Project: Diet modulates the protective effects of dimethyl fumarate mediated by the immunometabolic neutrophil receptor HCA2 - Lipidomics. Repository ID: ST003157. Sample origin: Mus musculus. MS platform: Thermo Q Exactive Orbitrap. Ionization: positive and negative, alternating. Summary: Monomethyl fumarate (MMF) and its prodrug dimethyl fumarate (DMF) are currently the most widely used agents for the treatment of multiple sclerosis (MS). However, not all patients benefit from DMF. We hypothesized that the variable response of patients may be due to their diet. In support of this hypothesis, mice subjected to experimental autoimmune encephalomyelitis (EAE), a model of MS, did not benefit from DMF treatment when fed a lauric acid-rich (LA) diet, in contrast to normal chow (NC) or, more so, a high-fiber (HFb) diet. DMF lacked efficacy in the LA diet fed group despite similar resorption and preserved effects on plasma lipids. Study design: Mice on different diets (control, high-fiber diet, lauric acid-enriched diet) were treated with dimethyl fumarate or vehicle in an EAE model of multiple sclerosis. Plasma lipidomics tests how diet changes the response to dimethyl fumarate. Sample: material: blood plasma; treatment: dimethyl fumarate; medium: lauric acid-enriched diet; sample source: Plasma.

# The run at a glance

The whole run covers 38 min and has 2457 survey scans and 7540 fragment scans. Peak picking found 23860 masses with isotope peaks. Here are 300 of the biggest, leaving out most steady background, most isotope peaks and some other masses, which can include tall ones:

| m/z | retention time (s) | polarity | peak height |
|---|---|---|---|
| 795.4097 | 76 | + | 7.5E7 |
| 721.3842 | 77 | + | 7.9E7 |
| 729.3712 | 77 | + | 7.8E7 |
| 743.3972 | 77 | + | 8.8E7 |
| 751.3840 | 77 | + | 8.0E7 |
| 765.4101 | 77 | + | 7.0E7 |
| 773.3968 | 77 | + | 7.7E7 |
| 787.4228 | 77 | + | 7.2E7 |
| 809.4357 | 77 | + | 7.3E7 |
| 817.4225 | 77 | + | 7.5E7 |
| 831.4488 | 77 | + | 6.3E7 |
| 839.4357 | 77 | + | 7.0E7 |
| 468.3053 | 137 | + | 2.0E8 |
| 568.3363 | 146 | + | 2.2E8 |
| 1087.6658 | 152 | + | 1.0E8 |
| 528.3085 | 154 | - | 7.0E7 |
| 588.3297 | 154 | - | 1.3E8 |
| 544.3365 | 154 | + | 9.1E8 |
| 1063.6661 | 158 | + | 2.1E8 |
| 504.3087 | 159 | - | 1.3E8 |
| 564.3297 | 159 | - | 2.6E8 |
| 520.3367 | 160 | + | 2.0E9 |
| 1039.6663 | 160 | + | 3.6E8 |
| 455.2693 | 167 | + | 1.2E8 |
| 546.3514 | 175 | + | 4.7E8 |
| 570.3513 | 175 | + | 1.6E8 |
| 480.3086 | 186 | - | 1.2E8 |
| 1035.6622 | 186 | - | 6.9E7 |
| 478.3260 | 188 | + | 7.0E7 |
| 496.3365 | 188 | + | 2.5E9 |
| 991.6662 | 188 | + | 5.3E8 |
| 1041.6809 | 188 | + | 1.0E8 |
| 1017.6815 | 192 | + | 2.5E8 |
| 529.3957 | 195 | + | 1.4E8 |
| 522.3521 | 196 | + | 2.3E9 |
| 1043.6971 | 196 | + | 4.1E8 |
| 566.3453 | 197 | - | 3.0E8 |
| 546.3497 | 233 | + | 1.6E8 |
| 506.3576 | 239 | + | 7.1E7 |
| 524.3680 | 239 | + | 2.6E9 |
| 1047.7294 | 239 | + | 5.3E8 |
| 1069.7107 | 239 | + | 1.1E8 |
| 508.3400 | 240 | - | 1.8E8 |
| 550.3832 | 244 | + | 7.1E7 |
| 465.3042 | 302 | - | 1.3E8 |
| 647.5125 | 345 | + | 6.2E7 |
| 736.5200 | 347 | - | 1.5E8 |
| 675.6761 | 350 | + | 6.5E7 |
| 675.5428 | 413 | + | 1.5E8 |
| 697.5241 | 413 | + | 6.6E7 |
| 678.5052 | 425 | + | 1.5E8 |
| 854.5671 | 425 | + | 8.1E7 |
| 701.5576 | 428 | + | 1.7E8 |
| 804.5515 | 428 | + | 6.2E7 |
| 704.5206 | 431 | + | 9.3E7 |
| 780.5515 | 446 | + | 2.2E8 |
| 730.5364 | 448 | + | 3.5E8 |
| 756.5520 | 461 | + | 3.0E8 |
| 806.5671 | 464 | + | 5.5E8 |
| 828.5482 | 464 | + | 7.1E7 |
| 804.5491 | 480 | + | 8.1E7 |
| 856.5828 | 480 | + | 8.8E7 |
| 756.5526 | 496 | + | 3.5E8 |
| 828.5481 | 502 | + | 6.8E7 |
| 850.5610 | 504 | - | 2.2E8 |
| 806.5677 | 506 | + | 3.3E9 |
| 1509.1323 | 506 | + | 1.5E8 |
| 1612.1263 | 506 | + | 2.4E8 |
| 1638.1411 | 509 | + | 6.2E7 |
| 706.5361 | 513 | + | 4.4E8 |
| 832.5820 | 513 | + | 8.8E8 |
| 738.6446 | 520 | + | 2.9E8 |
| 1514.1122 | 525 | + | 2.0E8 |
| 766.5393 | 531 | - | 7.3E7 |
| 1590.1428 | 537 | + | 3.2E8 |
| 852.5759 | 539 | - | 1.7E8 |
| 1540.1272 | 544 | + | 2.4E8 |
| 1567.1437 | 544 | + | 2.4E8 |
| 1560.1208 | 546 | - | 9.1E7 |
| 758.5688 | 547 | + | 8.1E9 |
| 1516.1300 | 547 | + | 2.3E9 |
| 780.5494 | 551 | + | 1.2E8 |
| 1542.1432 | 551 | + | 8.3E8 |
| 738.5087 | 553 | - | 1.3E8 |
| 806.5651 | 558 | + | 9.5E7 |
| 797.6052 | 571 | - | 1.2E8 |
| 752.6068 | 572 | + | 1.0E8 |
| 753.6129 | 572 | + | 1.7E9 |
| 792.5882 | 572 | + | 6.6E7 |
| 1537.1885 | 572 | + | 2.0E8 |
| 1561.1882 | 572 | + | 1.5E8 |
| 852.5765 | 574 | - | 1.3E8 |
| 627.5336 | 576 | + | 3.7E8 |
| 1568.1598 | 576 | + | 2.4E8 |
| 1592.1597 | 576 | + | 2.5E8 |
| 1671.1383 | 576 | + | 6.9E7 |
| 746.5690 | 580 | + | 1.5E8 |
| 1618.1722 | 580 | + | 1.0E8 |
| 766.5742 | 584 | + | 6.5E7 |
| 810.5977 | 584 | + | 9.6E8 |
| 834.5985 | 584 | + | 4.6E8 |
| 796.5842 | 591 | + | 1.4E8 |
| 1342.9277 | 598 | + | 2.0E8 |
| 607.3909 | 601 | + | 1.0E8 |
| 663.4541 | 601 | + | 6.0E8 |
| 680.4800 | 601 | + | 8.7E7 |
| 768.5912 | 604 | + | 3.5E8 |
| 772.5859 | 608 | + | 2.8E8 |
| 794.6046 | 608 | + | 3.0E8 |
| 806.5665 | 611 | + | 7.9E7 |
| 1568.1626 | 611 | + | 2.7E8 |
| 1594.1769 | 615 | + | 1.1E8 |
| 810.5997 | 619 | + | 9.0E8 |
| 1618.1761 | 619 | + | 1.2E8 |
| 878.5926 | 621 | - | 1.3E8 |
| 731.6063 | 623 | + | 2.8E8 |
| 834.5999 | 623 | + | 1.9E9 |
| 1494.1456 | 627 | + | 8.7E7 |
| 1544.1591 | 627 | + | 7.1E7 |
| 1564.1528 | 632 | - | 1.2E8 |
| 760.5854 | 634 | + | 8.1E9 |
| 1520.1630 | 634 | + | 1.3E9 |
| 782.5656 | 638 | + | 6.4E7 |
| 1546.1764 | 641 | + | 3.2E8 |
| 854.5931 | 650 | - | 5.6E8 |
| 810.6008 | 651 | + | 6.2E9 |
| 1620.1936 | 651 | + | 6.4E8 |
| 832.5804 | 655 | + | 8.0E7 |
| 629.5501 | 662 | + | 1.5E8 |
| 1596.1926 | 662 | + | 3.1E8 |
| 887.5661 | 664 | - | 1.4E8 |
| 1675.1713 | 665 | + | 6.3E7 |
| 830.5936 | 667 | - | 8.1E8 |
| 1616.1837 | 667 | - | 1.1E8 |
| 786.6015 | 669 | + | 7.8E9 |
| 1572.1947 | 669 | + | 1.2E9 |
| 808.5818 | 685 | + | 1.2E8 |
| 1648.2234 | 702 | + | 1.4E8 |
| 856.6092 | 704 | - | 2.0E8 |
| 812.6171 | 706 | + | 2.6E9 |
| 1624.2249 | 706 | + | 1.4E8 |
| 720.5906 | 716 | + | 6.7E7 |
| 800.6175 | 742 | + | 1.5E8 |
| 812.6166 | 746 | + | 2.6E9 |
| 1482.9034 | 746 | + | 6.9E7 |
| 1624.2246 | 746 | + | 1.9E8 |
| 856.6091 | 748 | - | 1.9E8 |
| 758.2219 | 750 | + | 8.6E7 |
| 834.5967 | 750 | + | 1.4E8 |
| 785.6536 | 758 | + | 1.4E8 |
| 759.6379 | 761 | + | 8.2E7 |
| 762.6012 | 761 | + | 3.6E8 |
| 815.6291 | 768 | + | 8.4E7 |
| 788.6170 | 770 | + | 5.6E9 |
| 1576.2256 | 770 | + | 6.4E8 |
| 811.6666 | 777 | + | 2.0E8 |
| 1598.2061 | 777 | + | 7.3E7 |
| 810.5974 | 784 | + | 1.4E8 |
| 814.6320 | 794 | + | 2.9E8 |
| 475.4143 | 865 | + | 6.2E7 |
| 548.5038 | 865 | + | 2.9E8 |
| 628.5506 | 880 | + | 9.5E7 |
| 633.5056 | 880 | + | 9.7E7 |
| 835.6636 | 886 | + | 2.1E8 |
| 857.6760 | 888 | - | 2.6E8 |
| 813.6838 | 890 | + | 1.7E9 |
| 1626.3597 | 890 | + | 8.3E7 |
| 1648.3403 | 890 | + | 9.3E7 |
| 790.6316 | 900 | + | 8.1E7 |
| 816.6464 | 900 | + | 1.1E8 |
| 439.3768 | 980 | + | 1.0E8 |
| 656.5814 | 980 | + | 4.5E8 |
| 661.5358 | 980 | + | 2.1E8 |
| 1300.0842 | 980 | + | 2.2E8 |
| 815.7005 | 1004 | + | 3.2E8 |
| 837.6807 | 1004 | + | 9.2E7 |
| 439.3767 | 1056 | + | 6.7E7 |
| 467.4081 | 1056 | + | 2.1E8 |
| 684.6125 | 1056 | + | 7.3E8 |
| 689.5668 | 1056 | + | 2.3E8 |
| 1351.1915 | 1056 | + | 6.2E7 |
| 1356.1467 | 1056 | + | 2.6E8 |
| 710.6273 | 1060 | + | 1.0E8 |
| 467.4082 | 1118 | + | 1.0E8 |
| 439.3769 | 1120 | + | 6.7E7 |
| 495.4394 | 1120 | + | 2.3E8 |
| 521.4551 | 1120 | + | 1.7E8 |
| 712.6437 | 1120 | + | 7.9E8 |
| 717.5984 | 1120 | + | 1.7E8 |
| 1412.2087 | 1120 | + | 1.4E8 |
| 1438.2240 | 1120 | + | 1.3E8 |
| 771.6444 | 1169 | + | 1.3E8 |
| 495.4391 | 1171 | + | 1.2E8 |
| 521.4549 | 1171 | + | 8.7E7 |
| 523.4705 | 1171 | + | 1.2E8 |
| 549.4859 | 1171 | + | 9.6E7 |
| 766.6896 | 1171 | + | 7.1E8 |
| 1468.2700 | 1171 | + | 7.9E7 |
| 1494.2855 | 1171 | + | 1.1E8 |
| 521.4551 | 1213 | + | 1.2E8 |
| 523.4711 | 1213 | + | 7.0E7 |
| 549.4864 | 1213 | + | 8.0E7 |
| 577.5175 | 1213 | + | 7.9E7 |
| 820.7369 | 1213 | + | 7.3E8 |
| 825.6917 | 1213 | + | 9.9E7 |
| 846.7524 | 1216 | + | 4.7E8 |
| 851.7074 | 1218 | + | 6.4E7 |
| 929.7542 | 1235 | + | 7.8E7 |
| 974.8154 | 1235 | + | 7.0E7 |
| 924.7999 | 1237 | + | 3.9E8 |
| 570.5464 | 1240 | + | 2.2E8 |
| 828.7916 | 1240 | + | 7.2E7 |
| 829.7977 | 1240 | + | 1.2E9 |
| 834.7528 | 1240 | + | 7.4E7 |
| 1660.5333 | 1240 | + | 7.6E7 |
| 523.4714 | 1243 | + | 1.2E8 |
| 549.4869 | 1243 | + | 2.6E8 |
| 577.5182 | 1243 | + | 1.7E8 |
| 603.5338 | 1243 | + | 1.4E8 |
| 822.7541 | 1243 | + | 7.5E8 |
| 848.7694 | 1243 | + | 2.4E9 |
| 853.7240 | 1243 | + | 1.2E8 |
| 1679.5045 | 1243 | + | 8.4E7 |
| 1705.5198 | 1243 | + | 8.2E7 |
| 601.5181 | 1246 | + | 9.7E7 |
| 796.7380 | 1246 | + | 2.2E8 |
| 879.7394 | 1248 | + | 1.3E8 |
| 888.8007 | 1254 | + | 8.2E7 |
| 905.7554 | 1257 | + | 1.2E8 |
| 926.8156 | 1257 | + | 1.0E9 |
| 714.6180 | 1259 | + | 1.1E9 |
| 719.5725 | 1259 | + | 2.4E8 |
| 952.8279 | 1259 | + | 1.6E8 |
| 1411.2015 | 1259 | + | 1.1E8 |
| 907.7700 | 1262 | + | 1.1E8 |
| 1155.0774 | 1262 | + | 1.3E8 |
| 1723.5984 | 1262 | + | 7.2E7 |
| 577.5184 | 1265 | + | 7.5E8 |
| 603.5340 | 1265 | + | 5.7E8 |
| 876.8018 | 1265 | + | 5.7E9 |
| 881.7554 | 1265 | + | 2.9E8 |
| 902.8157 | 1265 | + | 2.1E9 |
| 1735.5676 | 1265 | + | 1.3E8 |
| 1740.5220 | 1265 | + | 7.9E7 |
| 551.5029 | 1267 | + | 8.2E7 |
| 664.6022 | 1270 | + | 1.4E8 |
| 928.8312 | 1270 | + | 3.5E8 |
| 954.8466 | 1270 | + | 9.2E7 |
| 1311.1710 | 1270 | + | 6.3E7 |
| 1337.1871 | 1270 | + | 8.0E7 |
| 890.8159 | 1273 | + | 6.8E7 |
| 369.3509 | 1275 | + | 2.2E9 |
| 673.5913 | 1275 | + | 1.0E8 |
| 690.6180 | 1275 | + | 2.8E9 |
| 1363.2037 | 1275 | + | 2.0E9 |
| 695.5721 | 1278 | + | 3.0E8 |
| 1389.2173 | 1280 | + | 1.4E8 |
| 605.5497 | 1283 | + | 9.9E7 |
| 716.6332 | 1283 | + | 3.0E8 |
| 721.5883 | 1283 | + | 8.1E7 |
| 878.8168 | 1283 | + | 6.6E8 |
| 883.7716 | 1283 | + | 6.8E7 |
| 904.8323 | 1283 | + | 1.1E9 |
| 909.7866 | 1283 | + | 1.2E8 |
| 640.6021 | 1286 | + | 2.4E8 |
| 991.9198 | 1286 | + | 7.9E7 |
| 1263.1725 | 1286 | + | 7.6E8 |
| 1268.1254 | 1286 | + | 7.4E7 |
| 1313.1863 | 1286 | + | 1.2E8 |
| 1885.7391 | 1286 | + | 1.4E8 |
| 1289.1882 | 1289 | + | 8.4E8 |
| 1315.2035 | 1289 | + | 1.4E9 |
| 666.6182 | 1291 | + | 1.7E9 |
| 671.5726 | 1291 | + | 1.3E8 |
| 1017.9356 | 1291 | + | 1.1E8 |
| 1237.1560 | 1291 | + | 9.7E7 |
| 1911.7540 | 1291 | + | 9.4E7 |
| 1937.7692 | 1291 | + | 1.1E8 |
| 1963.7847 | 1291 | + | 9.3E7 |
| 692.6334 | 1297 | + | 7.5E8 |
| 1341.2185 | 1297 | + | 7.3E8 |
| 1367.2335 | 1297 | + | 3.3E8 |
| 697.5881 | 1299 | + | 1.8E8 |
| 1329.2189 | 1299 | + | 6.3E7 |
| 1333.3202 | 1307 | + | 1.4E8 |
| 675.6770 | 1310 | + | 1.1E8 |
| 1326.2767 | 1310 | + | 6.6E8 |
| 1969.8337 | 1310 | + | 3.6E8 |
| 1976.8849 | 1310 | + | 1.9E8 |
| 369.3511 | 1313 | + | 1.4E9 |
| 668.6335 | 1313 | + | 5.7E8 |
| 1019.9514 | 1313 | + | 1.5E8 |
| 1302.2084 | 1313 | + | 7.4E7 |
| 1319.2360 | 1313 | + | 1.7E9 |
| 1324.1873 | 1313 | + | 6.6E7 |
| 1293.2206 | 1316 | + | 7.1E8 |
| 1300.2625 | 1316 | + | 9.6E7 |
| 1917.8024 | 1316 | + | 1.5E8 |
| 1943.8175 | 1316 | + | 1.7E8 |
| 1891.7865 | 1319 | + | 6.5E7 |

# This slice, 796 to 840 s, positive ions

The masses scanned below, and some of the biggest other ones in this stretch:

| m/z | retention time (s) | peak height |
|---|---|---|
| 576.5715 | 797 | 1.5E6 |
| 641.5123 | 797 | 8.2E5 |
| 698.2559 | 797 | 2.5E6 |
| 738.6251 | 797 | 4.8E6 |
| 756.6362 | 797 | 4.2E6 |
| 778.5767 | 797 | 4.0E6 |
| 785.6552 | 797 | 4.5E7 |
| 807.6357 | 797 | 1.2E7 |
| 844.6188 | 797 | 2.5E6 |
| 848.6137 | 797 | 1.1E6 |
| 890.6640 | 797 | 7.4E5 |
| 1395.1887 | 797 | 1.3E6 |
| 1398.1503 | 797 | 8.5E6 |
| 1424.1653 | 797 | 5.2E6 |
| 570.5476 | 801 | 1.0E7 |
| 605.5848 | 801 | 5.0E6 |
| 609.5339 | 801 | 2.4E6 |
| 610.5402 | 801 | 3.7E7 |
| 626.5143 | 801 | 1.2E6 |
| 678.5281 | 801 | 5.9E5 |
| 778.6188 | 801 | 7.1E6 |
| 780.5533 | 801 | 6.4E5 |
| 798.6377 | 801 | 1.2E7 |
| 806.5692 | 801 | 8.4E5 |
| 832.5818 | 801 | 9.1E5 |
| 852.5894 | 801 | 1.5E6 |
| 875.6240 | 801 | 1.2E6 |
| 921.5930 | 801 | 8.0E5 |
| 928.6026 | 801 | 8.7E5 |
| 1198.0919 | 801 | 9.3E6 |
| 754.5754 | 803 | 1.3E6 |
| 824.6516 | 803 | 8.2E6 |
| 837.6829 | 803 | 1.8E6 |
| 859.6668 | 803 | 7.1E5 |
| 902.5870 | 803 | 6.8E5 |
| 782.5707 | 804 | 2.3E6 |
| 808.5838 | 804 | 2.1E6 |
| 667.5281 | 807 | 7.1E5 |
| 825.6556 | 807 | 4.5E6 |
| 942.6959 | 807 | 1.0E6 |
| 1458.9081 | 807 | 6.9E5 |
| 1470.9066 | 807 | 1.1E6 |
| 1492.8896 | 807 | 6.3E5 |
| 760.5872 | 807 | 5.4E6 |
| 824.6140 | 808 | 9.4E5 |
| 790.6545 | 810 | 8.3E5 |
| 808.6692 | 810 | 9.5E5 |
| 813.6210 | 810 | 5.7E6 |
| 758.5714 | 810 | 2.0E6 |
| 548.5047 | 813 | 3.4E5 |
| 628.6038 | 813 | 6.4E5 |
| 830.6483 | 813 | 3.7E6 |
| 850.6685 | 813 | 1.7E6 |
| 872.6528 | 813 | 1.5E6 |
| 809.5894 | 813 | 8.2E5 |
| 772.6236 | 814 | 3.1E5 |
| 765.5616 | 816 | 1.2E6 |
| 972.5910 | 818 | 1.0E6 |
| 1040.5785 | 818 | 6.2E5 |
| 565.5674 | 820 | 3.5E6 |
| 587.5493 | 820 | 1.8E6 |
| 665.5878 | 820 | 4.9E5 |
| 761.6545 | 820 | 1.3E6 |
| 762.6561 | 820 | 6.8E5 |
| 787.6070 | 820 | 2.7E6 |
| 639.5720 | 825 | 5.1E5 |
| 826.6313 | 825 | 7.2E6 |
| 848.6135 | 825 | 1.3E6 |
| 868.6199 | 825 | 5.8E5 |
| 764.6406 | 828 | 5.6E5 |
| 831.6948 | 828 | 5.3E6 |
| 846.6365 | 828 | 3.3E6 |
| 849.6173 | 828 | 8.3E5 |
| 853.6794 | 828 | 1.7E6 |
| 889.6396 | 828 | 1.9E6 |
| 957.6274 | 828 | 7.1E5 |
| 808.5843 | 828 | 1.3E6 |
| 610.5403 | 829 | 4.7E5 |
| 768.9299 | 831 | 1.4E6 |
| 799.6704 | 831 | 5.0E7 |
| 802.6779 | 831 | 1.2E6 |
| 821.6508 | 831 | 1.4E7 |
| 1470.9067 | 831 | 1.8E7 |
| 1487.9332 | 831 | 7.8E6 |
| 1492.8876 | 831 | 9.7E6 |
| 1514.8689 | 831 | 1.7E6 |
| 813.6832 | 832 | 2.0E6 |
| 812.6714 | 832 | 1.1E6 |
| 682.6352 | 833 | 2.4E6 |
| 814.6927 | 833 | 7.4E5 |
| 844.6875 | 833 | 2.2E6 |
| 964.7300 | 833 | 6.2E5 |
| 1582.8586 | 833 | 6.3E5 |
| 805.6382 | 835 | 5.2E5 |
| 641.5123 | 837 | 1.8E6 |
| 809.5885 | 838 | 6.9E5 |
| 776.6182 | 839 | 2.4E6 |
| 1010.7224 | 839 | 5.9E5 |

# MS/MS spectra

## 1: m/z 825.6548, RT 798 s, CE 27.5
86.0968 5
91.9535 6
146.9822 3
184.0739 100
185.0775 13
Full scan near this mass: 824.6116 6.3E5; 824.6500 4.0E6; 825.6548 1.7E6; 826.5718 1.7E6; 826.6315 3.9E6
Probably PC O-40:4, C48H90NO7P, as [M+H]+. The selected precursor is its M+1 isotope peak. Confidence 0.81.

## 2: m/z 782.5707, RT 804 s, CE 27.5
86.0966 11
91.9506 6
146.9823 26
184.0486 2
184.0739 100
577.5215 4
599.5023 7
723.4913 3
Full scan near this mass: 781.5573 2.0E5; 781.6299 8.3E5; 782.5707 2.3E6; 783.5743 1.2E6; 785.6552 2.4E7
The ion is C42H82NNaO8P+. Confidence 0.95. Class: Glycerophospholipids.
Fragment ions: 86.0966: C5H12N+ | 146.9823: C2H5NaO4P+

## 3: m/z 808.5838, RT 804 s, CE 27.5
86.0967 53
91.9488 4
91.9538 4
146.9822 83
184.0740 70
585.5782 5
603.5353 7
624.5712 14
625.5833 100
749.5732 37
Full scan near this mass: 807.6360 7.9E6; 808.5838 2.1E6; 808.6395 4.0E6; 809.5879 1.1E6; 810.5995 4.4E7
Probably PC 38:5, C46H82NO8P, as [M+H]+. A better scan would help confirm this. Confidence 0.71. The spectrum may be mixed.
Fragment ions: 86.0967: C5H12N+ | 184.0740: C5H15NO4P+ | 603.5353: C39H71O4+ | 624.5712: C42H74NO2+ (C4H9O6P lost)

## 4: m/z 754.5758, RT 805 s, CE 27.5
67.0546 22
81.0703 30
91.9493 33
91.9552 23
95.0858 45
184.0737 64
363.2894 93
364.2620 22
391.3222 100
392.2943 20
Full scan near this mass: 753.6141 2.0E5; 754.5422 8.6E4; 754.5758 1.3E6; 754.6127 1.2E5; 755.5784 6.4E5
The ion is C43H81NO7P+. Confidence 0.99. Class: Glycerophospholipids.
Fragment ions: 67.0546: C5H7+ | 81.0703: C6H9+ | 95.0858: C7H11+ | 184.0737: C5H15NO4P+ | 363.2894: C23H39O3+ | 391.3222: C25H43O3+

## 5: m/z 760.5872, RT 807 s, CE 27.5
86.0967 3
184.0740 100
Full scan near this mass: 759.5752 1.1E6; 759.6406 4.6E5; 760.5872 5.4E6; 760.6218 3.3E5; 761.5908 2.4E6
C42H83NO8P+; most likely C42H82NO8P as [M+H]+. No structure assigned. Confidence 0.94. Class: Glycerophospholipids.
Fragment ions: 184.0740: C5H15NO4P+

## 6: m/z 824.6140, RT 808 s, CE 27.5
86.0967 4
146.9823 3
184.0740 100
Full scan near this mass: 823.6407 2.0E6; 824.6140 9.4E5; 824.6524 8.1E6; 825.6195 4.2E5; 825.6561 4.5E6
C47H87NO8P+; most likely C47H86NO8P as [M+H]+. No structure assigned. Confidence 1.00. Class: Glycerophospholipids.
Fragment ions: 86.0967: C5H12N+ | 184.0740: C5H15NO4P+

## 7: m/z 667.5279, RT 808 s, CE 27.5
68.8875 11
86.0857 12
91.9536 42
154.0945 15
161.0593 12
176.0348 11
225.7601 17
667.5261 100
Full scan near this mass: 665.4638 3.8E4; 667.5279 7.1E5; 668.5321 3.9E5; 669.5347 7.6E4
Best ion formula, uncertain: C41H72NaO5+. Another ion of the same compound would help confirm this.

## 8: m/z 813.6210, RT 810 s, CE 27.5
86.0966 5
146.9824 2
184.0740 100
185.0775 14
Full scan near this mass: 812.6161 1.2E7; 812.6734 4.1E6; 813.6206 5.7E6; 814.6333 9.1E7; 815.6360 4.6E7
Lipid PC 38:3 (C46H86NO8P, [M+H]+); chains and positions are not fixed. The selected precursor is its M+1 isotope peak. Confidence 0.93.

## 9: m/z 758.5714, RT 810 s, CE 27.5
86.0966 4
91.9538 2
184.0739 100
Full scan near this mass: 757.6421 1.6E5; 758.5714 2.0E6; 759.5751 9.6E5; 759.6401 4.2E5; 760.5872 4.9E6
phosphatidylcholine; PC 34:2; C42H80NO8P; [M+H]+.
Fragment ions: 184.0739: C5H15NO4P+

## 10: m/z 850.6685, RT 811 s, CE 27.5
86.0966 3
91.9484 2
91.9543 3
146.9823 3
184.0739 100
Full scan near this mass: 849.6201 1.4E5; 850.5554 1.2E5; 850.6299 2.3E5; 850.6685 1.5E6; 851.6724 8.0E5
Probably PC O-42:5, C50H92NO7P, as [M+H]+. Confidence 0.86.
Fragment ions: 184.0739: C5H15NO4P+

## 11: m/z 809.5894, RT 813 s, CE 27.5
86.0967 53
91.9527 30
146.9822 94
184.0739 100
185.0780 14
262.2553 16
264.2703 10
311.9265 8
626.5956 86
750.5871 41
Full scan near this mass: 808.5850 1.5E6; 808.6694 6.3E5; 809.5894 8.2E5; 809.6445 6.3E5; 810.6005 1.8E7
A weak lead: PC 38:5, C46H82NO8P, [M+H]+. The selected precursor is its M+1 isotope peak. Confidence 0.62. The spectrum may be mixed.

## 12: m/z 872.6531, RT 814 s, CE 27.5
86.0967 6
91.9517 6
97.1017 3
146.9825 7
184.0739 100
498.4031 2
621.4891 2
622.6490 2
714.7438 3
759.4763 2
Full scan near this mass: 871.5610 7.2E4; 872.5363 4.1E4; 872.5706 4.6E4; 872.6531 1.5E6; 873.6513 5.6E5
Elutes with scan 10, and together they fit one molecule, C50H92NO7P, as [M+H]+ there and [M+Na]+ here. From this scan alone: Probably PC O-44:8, C52H90NO7P, as [M+H]+. A better scan would help confirm this. Confidence 0.78.
Fragment ions: 86.0967: C5H12N+ | 184.0739: C5H15NO4P+

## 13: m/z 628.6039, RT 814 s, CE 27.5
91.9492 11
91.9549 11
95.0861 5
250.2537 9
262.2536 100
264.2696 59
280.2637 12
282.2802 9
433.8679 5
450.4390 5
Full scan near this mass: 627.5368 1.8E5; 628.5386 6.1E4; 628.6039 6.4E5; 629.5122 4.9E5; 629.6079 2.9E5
[M+H-H2O]+ of Cer 42:3;O2, C42H79NO3 (rule-based lipid annotation).
Fragment ions: 95.0861: C7H11+ | 250.2537: C17H32N+ | 262.2536: C18H32N+ | 264.2696: C18H34N+ | 280.2637: C18H34NO+ | 282.2802: C18H36NO+

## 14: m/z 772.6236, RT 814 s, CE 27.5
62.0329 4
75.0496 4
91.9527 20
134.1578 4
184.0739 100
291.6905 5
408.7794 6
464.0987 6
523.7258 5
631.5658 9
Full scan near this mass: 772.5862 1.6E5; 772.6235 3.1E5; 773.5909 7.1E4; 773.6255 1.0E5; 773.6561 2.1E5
[M+H]+ of PC O-36:2, C44H86NO7P (rule-based lipid annotation).
Fragment ions: 184.0739: C5H15NO4P+ | 631.5658: C41H75O4+

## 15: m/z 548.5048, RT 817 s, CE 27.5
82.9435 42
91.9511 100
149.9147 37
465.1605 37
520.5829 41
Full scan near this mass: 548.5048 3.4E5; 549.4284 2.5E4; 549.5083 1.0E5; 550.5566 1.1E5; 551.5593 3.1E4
Likely inorganic or metal-containing ion. Confidence 0.65.

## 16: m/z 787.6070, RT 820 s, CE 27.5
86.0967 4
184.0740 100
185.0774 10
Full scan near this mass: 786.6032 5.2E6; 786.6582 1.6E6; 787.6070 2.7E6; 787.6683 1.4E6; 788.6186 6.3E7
The ion is C44H85NO8P+. Confidence 0.98. Class: Glycerophospholipids. The selected precursor is its M+1 isotope peak.

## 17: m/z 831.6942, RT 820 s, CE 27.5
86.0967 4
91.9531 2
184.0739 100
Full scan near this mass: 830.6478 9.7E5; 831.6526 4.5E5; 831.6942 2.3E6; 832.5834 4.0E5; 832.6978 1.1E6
Best ion formula, uncertain: C47H96N2O7P+. A better scan would help confirm this. Confidence 0.79.
Fragment ions: 86.0967: C5H12N+ | 184.0739: C5H15NO4P+

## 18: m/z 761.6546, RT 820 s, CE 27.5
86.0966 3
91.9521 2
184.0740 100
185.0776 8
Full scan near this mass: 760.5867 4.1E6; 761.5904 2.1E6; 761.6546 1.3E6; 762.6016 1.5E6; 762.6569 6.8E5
C43H90N2O6P+; most likely C43H89N2O6P as [M+H]+. No structure assigned. Confidence 0.88. The spectrum may be mixed.
Fragment ions: 184.0740: C5H15NO4P+

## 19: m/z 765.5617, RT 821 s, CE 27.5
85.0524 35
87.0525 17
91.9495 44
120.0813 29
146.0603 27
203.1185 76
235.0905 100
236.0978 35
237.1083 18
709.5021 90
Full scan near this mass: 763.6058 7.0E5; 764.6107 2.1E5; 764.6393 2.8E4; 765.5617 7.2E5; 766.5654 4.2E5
Neutral losses: C4H8 to 709.5021. Fragments with one fitting formula: 120.0813 C8H10N+. Possible markers: 120.0813 (phenylalanine immonium).

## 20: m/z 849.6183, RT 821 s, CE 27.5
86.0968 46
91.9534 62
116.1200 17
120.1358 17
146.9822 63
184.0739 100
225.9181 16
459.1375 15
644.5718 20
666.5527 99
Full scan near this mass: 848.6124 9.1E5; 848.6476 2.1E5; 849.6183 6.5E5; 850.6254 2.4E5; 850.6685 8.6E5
Best ion formula, uncertain: C48H86N2O8P+. Another ion of the same compound would help confirm this. Confidence 0.68.
Fragment ions: 86.0968: C5H12N+ | 184.0739: C5H15NO4P+

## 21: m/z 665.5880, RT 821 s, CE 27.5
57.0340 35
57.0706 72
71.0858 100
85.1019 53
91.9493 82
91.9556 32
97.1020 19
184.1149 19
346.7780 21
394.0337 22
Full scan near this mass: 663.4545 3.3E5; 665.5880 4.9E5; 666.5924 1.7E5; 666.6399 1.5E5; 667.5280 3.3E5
Fragments with one fitting formula: 97.1020 C7H13+, 85.1019 C6H13+, 71.0858 C5H11+, 57.0706 C4H9+, 57.0340 C3H5O+.

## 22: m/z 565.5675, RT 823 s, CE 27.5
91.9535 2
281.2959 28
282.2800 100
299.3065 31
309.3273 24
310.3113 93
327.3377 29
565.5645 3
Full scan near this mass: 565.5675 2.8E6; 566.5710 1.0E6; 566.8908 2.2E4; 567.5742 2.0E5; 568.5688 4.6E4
[M+H]+ of C36H72N2O2; probably N-[2-(hexadecanoylamino)ethyl]octadecanamide, CCCCCCCCCCCCCCCCCC(=O)NCCNC(=O)CCCCCCCCCCCCCCC or a near isomer. Confidence 0.73. Class: Fatty Acyls.
Fragment ions: 281.2959: C18H37N2+ | 282.2800: C18H36NO+ | 299.3065: C18H39N2O+ | 309.3273: C20H41N2+ | 310.3113: C20H40NO+ | 327.3377: C20H43N2O+ | 565.5645: C36H73N2O2+ (precursor)

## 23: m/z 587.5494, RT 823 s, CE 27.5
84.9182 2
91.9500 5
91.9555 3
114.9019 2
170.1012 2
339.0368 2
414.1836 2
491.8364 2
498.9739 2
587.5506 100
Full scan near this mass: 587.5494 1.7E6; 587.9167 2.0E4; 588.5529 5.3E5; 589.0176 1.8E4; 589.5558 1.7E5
Comes out with scan 22, and together they fit one molecule, C36H72N2O2, as [M+H]+ there and [M+Na]+ here. That would make the ion C36H72N2NaO2+.

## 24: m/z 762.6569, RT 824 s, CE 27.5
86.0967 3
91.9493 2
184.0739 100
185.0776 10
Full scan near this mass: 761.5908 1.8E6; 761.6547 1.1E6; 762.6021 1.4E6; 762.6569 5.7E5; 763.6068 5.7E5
Probably SM 38:0;O2, C43H89N2O6P, as [M+H]+. The selected precursor is its M+1 isotope peak. Confidence 0.82. The spectrum may be mixed.

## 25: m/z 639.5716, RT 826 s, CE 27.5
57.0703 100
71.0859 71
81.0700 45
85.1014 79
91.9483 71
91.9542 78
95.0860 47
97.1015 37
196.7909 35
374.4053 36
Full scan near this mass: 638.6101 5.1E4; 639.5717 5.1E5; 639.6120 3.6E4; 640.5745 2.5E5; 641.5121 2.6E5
Fragments with one fitting formula: 97.1015 C7H13+, 95.0860 C7H11+, 85.1014 C6H13+, 81.0700 C6H9+, 71.0859 C5H11+, 57.0703 C4H9+.

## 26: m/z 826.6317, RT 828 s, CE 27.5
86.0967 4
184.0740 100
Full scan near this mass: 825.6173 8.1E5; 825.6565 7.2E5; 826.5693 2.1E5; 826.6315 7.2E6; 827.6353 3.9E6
Best ion formula, uncertain: C47H89NO8P+.
Fragment ions: 86.0967: C5H12N+ | 184.0740: C5H15NO4P+

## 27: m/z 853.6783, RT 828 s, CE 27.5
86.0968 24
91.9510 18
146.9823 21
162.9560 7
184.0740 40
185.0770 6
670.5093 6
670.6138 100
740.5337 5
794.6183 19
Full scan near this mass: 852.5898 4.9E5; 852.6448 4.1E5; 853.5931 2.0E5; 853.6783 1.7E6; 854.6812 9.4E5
Best ion formula, uncertain: C47H95N2NaO7P+. The call may need more than this one scan. Confidence 0.63.
Fragment ions: 86.0968: C5H12N+ | 146.9823: C2H5NaO4P+

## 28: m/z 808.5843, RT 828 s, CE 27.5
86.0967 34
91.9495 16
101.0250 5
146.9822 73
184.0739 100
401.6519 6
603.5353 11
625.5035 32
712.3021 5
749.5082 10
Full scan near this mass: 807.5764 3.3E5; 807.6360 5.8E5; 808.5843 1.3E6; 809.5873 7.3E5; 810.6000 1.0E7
Best ion formula, uncertain: C44H84NNaO8P+. Confidence 0.75. Class: Glycerophospholipids. A better scan would help confirm this.
Fragment ions: 86.0967: C5H12N+ | 101.0250: C4H5O3+ | 146.9822: C2H5NaO4P+ | 749.5082: C41H75NaO8P+ (C3H9N lost)

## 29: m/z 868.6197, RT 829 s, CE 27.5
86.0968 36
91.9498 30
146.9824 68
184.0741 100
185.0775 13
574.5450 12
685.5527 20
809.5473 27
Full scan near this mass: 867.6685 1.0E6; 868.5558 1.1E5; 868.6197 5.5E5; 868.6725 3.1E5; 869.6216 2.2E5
The ion is C50H88NNaO7P+. Confidence 0.97. Class: Glycerophospholipids. Another ion of the same compound would help confirm this.
Fragment ions: 86.0968: C5H12N+ | 146.9824: C2H5NaO4P+ | 809.5473: C47H79NaO7P+ (C3H9N lost)

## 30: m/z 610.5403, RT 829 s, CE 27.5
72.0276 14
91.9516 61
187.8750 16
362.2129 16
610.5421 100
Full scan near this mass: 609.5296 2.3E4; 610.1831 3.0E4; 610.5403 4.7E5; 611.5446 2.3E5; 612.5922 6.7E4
Likely inorganic or metal-containing ion. Confidence 0.65.

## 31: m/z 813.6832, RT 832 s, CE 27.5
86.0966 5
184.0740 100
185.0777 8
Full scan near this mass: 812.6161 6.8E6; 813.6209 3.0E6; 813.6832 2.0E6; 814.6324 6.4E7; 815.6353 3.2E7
C47H94N2O6P+; most likely C47H93N2O6P as [M+H]+. No structure assigned. Confidence 0.97. Class: Sphingolipids.
Fragment ions: 86.0966: C5H12N+ | 184.0740: C5H15NO4P+

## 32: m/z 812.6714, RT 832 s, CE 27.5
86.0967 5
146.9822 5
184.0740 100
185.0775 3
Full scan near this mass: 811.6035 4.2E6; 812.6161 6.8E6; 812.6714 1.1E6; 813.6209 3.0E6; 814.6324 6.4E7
Probably SM 42:3;O2, C47H91N2O6P, as [M+H]+. The selected precursor is its M+1 isotope peak. Confidence 0.77. The spectrum may be mixed.

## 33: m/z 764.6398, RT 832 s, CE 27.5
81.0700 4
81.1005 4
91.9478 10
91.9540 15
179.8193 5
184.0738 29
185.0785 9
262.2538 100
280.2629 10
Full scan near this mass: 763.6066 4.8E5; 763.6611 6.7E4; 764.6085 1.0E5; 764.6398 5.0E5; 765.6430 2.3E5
Probably HexCer 40:2;O2, C46H87NO8, as [M+H-H2O]+. Confidence 0.76.
Fragment ions: 81.0700: C6H9+ | 262.2538: C18H32N+ | 280.2629: C18H34NO+

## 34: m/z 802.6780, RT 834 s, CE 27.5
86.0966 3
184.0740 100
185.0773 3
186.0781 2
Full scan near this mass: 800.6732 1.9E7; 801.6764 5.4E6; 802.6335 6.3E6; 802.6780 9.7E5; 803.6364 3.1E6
A weak lead: SM 40:2;O2, C45H89N2O6P, [M+NH4]+. Another ion of the same compound would help confirm this. Confidence 0.57. The spectrum may be mixed.

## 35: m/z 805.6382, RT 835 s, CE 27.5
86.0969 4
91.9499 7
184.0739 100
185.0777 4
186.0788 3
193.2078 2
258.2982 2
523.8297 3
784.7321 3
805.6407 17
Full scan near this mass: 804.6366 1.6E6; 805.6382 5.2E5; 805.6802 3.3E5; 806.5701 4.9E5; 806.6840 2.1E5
A weak lead: PC 36:1, C44H86NO8P, [M+NH4]+. Another ion of the same compound would help confirm this. Confidence 0.57.
Fragment ions: 86.0969: C5H12N+ | 184.0739: C5H15NO4P+ | 805.6407: C44H90N2O8P+ (precursor)

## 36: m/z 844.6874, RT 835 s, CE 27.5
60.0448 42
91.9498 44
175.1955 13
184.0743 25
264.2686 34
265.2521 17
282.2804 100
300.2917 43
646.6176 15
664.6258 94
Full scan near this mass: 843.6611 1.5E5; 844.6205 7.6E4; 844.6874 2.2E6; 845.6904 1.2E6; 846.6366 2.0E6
C48H94NO10+; most likely C48H93NO10 as [M+H]+. No structure assigned. Confidence 0.96. Class: Sphingolipids.
Fragment ions: 60.0448: C2H6NO+ | 264.2686: C18H34N+ | 265.2521: C18H33O+ | 282.2804: C18H36NO+ | 300.2917: C18H38NO2+ | 646.6176: C42H80NO3+ (C6H14O7 lost) | 664.6258: C42H82NO4+ (C6H12O6 lost)

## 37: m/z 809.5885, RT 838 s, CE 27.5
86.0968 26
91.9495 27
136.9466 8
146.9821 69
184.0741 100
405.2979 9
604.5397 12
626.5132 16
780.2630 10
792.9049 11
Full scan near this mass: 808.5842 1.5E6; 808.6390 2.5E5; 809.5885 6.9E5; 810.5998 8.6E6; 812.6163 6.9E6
Best ion formula, uncertain: C44H84NNaO8P+. The selected precursor is its M+1 isotope peak. Confidence 0.66.

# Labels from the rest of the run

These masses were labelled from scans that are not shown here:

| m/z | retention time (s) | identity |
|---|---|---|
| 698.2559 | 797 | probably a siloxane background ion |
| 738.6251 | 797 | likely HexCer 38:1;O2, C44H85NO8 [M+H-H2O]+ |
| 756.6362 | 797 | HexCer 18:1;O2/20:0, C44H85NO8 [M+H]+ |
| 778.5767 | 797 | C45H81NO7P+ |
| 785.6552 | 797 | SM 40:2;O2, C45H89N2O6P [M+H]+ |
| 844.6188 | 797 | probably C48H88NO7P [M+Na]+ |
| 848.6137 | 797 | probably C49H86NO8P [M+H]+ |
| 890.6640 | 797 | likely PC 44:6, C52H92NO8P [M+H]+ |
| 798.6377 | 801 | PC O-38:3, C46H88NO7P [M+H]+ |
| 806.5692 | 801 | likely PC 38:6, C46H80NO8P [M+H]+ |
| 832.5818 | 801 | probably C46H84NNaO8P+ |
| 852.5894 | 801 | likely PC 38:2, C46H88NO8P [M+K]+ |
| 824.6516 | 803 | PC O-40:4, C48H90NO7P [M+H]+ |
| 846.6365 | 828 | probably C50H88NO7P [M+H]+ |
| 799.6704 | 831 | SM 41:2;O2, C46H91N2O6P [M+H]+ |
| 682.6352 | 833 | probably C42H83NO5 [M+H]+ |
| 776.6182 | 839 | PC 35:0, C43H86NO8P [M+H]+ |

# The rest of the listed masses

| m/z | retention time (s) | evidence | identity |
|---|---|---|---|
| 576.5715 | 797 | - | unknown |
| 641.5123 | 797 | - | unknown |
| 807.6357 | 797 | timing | probably [M+Na]+ of the molecule that gives 785.6552 (SM 40:2;O2) |
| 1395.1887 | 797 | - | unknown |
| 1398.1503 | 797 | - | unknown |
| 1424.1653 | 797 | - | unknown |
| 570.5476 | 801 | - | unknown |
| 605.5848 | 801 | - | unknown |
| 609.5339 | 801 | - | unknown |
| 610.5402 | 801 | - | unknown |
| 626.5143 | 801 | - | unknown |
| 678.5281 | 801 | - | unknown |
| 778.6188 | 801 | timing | probably [M+Na]+ of the molecule that gives 756.6362 (HexCer 18:1;O2/20:0) |
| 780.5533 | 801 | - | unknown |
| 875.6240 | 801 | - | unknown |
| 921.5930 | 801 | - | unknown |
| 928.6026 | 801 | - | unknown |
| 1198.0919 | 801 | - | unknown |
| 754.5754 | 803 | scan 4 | C43H81NO7P+ |
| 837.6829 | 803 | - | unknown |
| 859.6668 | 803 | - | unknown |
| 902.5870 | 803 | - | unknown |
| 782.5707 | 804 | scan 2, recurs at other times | C42H82NNaO8P+ (perhaps background, or a peak's tail) |
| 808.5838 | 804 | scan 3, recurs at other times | likely PC 38:5, C46H82NO8P [M+H]+ (the spectrum may be mixed) (perhaps background, or a peak's tail) |
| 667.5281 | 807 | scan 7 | tentatively C41H72NaO5+ |
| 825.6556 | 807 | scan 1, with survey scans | probably an isotope peak of 824.6516 |
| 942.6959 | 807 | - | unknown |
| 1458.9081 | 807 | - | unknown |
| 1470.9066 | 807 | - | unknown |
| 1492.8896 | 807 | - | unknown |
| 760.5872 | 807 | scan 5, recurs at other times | probably C42H82NO8P [M+H]+ (perhaps background, or a peak's tail) |
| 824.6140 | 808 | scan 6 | probably C47H86NO8P [M+H]+ |
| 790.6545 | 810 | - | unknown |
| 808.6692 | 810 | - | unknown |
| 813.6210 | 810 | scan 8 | perhaps an isotope peak of C46H87NO8P+ |
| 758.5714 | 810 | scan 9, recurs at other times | PC 34:2, C42H80NO8P [M+H]+ (perhaps background, or a peak's tail) |
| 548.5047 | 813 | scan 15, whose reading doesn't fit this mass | unknown |
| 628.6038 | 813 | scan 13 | Cer 42:3;O2, C42H79NO3 [M+H-H2O]+ |
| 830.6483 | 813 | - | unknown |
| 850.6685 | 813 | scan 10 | likely PC O-42:5, C50H92NO7P [M+H]+ |
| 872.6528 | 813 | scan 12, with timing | likely PC O-44:8, C52H90NO7P [M+H]+, though it may just be [M+Na]+ of the molecule that gives 850.6685 (likely PC O-42:5) |
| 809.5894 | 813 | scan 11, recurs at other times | perhaps an isotope peak of C46H83NO8P+ (perhaps background, or a peak's tail) |
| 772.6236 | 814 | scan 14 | PC O-36:2, C44H86NO7P [M+H]+ |
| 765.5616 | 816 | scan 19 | unknown |
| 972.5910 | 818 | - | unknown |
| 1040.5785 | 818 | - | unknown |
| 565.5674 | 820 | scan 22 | likely N-[2-(hexadecanoylamino)ethyl]octadecanamide or an isomer, C36H72N2O2 [M+H]+, usually a lab contaminant |
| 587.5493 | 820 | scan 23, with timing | probably [M+Na]+ of the molecule that gives 565.5674 (likely N-[2-(hexadecanoylamino)ethyl]octadecanamide or an isomer), usually a lab contaminant |
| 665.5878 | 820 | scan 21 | unknown |
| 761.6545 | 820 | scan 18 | probably C43H89N2O6P [M+H]+ (the spectrum may be mixed) |
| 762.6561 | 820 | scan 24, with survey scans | probably an isotope peak of 761.6545 |
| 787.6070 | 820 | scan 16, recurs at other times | perhaps an isotope peak of C44H85NO8P+ (perhaps background, or a peak's tail) |
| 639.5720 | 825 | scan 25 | unknown |
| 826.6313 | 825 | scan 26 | tentatively C47H89NO8P+ |
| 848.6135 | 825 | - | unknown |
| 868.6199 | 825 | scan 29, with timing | probably [M+Na]+ of the molecule that gives 846.6365 (C50H88NO7P) |
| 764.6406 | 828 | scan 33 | likely HexCer 40:2;O2, C46H87NO8 [M+H-H2O]+ |
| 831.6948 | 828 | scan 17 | tentatively C47H96N2O7P+ |
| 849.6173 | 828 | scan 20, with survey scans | probably an isotope peak of 848.6135, and not the ion that its scan alone suggests |
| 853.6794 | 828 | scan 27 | tentatively C47H95N2NaO7P+ |
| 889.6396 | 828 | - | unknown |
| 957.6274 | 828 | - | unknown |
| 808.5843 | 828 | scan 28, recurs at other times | tentatively C44H84NNaO8P+ (perhaps background, or a peak's tail) |
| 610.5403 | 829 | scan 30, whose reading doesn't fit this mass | unknown |
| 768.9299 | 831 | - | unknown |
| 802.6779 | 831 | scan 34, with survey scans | probably an isotope peak of 799.6704, and not the ion that its scan alone suggests |
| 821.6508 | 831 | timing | probably [M+Na]+ of the molecule that gives 799.6704 (SM 41:2;O2) |
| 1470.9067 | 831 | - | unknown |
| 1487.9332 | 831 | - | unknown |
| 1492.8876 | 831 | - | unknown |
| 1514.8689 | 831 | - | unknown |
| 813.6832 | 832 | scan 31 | probably C47H93N2O6P [M+H]+ |
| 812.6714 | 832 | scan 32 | perhaps an isotope peak of C47H92N2O6P+ |
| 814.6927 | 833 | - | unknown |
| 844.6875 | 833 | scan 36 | probably C48H93NO10 [M+H]+ |
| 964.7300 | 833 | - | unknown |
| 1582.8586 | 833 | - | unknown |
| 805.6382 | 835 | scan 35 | tentatively PC 36:1, C44H86NO8P [M+NH4]+ |
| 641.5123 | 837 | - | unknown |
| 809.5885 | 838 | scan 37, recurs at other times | perhaps an isotope peak of C44H84NNaO8P+ (perhaps background, or a peak's tail) |
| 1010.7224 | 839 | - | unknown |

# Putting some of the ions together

- At 797 s, 2 masses probably come from one molecule, SM 40:2;O2 (C45H89N2O6P): 785.6552 [M+H]+ and 807.6357 [M+Na]+.
- At 797 s, 2 masses probably come from one molecule, HexCer 18:1;O2/20:0 (C44H85NO8): 756.6362 [M+H]+ and 778.6188 [M+Na]+.
- At 820 s, 2 masses probably come from one molecule, likely N-[2-(hexadecanoylamino)ethyl]octadecanamide or an isomer (C36H72N2O2), usually a lab contaminant: 565.5674 [M+H]+ and 587.5493 [M+Na]+.
- At 828 s, 2 masses probably come from one molecule, C50H88NO7P: 846.6365 [M+H]+ and 868.6199 [M+Na]+.
- At 831 s, 2 masses probably come from one molecule, SM 41:2;O2 (C46H91N2O6P): 799.6704 [M+H]+ and 821.6508 [M+Na]+.